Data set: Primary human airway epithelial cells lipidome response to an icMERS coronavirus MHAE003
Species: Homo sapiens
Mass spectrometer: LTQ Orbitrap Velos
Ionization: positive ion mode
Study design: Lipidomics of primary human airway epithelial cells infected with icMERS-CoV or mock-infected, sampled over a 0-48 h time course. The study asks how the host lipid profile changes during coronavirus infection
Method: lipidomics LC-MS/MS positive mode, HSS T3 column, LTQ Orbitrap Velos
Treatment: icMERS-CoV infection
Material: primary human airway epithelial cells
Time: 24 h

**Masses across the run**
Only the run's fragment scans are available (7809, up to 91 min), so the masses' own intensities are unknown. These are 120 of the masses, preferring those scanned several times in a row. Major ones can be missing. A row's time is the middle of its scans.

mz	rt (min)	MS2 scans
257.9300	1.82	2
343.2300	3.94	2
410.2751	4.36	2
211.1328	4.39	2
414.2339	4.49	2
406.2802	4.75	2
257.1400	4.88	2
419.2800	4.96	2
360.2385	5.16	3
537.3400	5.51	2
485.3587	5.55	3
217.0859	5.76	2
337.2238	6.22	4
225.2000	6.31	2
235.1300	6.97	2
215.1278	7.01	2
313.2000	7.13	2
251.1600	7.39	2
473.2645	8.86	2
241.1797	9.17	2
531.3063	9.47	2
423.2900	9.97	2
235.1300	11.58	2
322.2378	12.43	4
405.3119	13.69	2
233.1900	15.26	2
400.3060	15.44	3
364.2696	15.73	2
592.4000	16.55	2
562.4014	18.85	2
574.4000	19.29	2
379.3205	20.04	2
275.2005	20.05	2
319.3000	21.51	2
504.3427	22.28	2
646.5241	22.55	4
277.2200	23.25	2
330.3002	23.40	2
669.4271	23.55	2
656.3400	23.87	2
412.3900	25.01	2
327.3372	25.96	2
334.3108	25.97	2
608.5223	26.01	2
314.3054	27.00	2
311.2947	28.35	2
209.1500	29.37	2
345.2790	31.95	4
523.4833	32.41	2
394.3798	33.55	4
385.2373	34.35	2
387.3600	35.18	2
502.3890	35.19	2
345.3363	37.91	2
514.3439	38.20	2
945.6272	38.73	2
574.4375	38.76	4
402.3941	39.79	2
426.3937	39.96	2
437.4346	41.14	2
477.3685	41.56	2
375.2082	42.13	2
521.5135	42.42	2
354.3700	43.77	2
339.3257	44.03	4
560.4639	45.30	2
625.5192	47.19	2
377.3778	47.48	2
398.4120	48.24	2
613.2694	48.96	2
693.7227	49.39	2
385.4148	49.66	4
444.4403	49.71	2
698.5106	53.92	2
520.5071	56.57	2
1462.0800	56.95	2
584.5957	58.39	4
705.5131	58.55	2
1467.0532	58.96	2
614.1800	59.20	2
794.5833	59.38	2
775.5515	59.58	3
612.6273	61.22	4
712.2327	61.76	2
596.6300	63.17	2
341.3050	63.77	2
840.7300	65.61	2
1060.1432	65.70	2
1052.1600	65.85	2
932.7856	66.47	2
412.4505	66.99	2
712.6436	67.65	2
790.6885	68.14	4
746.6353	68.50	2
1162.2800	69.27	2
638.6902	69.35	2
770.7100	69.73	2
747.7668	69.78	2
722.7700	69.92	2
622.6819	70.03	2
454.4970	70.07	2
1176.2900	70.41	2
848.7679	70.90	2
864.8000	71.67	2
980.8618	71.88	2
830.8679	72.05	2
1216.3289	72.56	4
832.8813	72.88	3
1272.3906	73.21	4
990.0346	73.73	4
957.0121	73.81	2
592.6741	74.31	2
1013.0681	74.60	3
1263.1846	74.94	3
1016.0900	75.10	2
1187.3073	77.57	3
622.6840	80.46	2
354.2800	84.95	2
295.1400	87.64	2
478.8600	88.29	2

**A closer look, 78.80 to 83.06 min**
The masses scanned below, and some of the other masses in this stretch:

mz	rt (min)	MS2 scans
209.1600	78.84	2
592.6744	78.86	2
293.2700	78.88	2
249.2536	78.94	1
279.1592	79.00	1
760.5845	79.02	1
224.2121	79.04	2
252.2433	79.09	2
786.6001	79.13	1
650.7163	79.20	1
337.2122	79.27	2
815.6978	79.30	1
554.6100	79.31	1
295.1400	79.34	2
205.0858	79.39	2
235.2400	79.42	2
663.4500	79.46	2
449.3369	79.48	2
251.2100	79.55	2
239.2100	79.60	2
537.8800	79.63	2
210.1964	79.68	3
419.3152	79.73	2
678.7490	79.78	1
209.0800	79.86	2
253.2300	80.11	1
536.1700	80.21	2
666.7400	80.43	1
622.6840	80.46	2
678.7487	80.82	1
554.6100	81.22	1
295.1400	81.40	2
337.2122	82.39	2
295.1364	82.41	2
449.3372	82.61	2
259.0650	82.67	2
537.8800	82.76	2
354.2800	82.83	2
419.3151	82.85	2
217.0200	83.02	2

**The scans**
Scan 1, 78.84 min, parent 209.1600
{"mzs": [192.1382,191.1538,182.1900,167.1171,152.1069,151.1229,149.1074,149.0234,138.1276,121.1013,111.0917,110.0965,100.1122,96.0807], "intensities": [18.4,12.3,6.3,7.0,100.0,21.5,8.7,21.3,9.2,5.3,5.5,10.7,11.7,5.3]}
Not annotated.

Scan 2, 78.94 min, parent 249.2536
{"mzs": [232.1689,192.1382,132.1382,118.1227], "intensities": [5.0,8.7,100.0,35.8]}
Fragments with one fitting formula: 132.1382 C7H18NO+, 118.1227 C6H16NO+.

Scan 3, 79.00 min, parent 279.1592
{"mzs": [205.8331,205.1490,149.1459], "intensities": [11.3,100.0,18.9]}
Best ion formula, uncertain: C16H23O4+. A better scan would help confirm this. Some main peaks are unassigned, so the spectrum may be mixed.

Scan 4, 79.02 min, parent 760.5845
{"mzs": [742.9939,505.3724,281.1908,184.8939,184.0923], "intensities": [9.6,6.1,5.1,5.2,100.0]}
Ion formula C42H83NO8P+; adduct and structure open. A better scan would help confirm this. Some main peaks are unassigned, so the spectrum may be mixed.

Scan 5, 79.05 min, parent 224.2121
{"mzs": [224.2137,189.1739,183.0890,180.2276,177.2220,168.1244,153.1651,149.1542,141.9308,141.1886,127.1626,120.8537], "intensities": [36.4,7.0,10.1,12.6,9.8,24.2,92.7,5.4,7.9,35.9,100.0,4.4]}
Ion formula C13H26N3+; adduct and structure open. A better scan would help confirm this. Some main peaks are unassigned, so the spectrum may be mixed.

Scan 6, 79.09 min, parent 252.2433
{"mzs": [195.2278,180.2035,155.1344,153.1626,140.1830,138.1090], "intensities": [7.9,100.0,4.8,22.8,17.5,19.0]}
Ion formula C15H30N3+; adduct and structure open. A better scan would help confirm this. Some main peaks are unassigned, so the spectrum may be mixed.

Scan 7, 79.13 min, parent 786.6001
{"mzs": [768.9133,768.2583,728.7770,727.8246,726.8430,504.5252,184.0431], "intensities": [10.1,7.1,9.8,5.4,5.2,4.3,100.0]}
Best ion formula, uncertain: C44H85NO8P+. Estimated probability 0.59. Likely class: Glycerophospholipids.

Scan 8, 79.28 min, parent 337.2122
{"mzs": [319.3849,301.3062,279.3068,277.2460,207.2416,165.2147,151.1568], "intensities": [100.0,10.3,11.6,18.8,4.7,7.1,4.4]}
Best ion formula, uncertain: C18H29N2O4+. Some main peaks are unassigned, so the spectrum may be mixed.

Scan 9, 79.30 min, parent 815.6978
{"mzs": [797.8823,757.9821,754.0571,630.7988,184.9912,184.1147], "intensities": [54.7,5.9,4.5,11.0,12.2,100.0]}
Best ion formula, uncertain: C47H96N2O6P+.

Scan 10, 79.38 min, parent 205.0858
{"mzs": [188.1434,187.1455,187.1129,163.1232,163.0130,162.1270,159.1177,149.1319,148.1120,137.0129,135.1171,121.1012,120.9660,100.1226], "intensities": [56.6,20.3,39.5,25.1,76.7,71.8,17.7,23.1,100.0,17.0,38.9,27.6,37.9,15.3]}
No annotation.

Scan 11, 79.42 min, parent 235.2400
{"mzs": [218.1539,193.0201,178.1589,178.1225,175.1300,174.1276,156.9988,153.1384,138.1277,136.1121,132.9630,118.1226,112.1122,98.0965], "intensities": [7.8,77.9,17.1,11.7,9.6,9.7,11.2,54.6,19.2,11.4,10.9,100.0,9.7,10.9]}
Possibly a dimer of the ion at 118.1226.

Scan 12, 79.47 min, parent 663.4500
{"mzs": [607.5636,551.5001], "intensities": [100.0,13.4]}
Ion formula C42H64O4P+; adduct and structure open. A better scan would help confirm this. Some main peaks are unassigned, so the spectrum may be mixed.

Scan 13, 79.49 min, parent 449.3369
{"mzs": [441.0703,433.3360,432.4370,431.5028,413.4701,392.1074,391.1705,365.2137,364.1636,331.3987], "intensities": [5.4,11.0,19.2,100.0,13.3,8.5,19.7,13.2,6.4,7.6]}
Best ion formula, uncertain: C26H45N2O4+. A better scan would help confirm this. Some main peaks are unassigned, so the spectrum may be mixed.

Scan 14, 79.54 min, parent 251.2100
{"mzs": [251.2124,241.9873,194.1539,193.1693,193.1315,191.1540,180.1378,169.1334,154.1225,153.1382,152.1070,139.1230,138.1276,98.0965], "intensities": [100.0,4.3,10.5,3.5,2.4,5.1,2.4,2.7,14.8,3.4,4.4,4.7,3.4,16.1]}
Candidate ion formulas, none certain: C15H27N2O+, score 0.83. Top candidate: [M+H]+ of C15H26N2O. Assuming C15H27N2O+: fragment formulas: 194.1539 C12H20NO+, 193.1693 C12H21N2+, 191.1540 C12H19N2+, 180.1378 C11H18NO+, 169.1334 C9H17N2O+, 154.1225 C9H16NO+, 153.1382 C9H17N2+, 152.1070 C9H14NO+, 139.1230 C8H15N2+, 138.1276 C9H16N+, 98.0965 C6H12N+.

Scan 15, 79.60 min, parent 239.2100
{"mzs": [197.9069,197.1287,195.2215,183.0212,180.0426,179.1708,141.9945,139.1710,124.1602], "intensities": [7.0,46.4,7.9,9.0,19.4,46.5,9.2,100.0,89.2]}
Ion formula C14H27N2O+; adduct and structure open. A better scan would help confirm this. Some main peaks are unassigned, so the spectrum may be mixed.

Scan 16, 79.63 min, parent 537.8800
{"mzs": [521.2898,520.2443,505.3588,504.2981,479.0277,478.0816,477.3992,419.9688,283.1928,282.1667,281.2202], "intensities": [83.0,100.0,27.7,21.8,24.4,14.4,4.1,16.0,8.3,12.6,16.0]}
Likely inorganic or metal-containing ion. A better scan would help confirm this. Estimated probability 0.78.

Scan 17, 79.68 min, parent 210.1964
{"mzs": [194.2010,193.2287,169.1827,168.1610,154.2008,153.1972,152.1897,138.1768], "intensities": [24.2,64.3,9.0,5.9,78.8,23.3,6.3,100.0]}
Ion formula C12H24N3+; adduct and structure open. A better scan would help confirm this. Some main peaks are unassigned, so the spectrum may be mixed.

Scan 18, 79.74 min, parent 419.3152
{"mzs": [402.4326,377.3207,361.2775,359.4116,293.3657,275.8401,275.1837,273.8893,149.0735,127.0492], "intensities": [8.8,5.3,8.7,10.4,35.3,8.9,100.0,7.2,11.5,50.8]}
Best ion formula, uncertain: C26H43O4+. A better scan would help confirm this. Some main peaks are unassigned, so the spectrum may be mixed.

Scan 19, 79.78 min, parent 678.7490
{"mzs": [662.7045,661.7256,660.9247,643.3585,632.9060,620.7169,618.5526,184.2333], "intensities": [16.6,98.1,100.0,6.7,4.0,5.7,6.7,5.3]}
Likely inorganic or metal-containing ion. A better scan would help confirm this. Estimated probability 0.66.

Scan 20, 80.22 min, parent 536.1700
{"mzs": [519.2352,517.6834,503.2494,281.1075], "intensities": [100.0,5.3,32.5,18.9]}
Likely siloxane background ion. A better scan would help confirm this. Estimated probability 0.93.

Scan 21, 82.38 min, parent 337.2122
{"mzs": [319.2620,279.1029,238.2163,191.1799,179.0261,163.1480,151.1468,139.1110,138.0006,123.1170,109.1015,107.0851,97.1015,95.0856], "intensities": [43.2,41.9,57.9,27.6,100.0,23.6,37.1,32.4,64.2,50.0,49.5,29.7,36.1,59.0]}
Fragments with one fitting formula: 163.1480 C12H19+, 123.1170 C9H15+, 109.1015 C8H13+, 107.0851 C8H11+, 97.1015 C7H13+, 95.0856 C7H11+.

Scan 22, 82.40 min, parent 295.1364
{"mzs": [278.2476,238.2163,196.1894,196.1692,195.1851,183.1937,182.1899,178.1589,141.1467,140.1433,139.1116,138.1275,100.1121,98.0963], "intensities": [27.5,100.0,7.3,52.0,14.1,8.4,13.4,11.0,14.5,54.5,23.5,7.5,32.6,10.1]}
Fragments with one fitting formula: 100.1121 C6H14N+, 98.0963 C6H12N+.

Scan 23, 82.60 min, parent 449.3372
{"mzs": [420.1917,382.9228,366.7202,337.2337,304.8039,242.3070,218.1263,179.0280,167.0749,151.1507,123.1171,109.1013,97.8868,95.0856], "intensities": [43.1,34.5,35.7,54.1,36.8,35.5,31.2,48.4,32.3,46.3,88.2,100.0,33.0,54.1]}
Best ion formula, uncertain: C26H45N2O4+. A better scan would help confirm this.

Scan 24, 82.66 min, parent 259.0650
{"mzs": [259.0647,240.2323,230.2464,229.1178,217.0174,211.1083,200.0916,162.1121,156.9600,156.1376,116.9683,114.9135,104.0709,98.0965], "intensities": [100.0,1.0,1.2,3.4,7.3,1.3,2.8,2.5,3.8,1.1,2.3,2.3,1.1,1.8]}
Precursor loses C3H6 to 217.0174.

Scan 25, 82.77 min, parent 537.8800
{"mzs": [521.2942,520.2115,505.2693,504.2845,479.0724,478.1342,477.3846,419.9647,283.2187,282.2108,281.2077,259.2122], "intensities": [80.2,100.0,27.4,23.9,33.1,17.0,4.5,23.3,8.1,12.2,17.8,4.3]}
Likely inorganic or metal-containing ion. A better scan would help confirm this. Estimated probability 0.78.

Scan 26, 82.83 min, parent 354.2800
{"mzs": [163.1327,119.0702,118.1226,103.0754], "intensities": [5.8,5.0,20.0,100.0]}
Fragments with one fitting formula: 163.1327 C8H19O3+, 119.0702 C5H11O3+, 118.1226 C6H16NO+.

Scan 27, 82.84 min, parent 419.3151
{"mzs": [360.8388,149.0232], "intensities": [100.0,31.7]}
Likely formula C26H42O4 ([M+H]+, ion C26H43O4+). Some main peaks are unassigned, so the spectrum may be mixed.

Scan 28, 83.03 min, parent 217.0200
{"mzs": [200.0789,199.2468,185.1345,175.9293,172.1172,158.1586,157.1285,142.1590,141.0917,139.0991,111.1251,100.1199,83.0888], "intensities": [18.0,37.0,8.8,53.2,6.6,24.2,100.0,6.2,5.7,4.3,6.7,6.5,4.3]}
No confident match or formula.

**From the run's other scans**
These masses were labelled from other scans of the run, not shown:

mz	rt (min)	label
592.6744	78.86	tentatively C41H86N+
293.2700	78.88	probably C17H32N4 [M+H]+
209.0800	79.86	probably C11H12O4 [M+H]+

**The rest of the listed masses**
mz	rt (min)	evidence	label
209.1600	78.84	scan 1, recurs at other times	not assigned (perhaps background, or a peak's tail)
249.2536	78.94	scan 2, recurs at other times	not assigned (perhaps background, or a peak's tail)
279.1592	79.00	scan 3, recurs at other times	tentatively C16H23O4+ (the spectrum may be mixed) (perhaps background, or a peak's tail)
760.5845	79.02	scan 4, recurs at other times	probably C42H83NO8P+ (the spectrum may be mixed) (perhaps background, or a peak's tail)
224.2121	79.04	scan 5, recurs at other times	probably C13H26N3+ (the spectrum may be mixed) (perhaps background, or a peak's tail)
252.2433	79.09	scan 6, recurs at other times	probably C15H30N3+ (the spectrum may be mixed) (perhaps background, or a peak's tail)
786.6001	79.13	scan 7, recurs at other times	tentatively C44H85NO8P+ (perhaps background, or a peak's tail)
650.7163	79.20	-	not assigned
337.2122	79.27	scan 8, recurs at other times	tentatively C18H29N2O4+ (the spectrum may be mixed) (perhaps background, or a peak's tail)
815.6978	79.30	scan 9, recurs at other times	tentatively C47H96N2O6P+ (perhaps background, or a peak's tail)
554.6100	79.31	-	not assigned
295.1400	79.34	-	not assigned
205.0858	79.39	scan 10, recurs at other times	not assigned (perhaps background, or a peak's tail)
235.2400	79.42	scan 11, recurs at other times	not assigned (perhaps background, or a peak's tail)
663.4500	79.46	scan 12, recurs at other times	probably C42H64O4P+ (the spectrum may be mixed) (perhaps background, or a peak's tail)
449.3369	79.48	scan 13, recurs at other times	tentatively C26H45N2O4+ (the spectrum may be mixed) (perhaps background, or a peak's tail)
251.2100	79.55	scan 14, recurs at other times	not assigned (perhaps background, or a peak's tail)
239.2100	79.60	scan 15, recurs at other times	probably C14H27N2O+ (the spectrum may be mixed) (perhaps background, or a peak's tail)
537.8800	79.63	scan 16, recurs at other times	probably an inorganic or metal-containing ion (perhaps background, or a peak's tail)
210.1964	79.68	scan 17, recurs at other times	probably C12H24N3+ (the spectrum may be mixed) (perhaps background, or a peak's tail)
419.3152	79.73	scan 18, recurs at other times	tentatively C26H43O4+ (the spectrum may be mixed) (perhaps background, or a peak's tail)
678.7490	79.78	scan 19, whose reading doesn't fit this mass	not assigned
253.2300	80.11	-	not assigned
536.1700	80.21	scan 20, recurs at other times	probably a siloxane background ion (perhaps background, or a peak's tail)
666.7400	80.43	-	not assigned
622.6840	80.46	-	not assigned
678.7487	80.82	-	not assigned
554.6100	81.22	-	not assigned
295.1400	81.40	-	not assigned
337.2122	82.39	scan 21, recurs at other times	not assigned (perhaps background, or a peak's tail)
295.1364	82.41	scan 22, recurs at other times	not assigned (perhaps background, or a peak's tail)
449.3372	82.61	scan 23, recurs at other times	tentatively C26H45N2O4+ (perhaps background, or a peak's tail)
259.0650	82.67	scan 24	not assigned
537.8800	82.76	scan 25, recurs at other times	probably an inorganic or metal-containing ion (perhaps background, or a peak's tail)
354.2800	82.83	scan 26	not assigned
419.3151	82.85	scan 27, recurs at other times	probably C26H42O4 [M+H]+ (the spectrum may be mixed) (perhaps background, or a peak's tail)
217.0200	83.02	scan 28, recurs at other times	not assigned (perhaps background, or a peak's tail)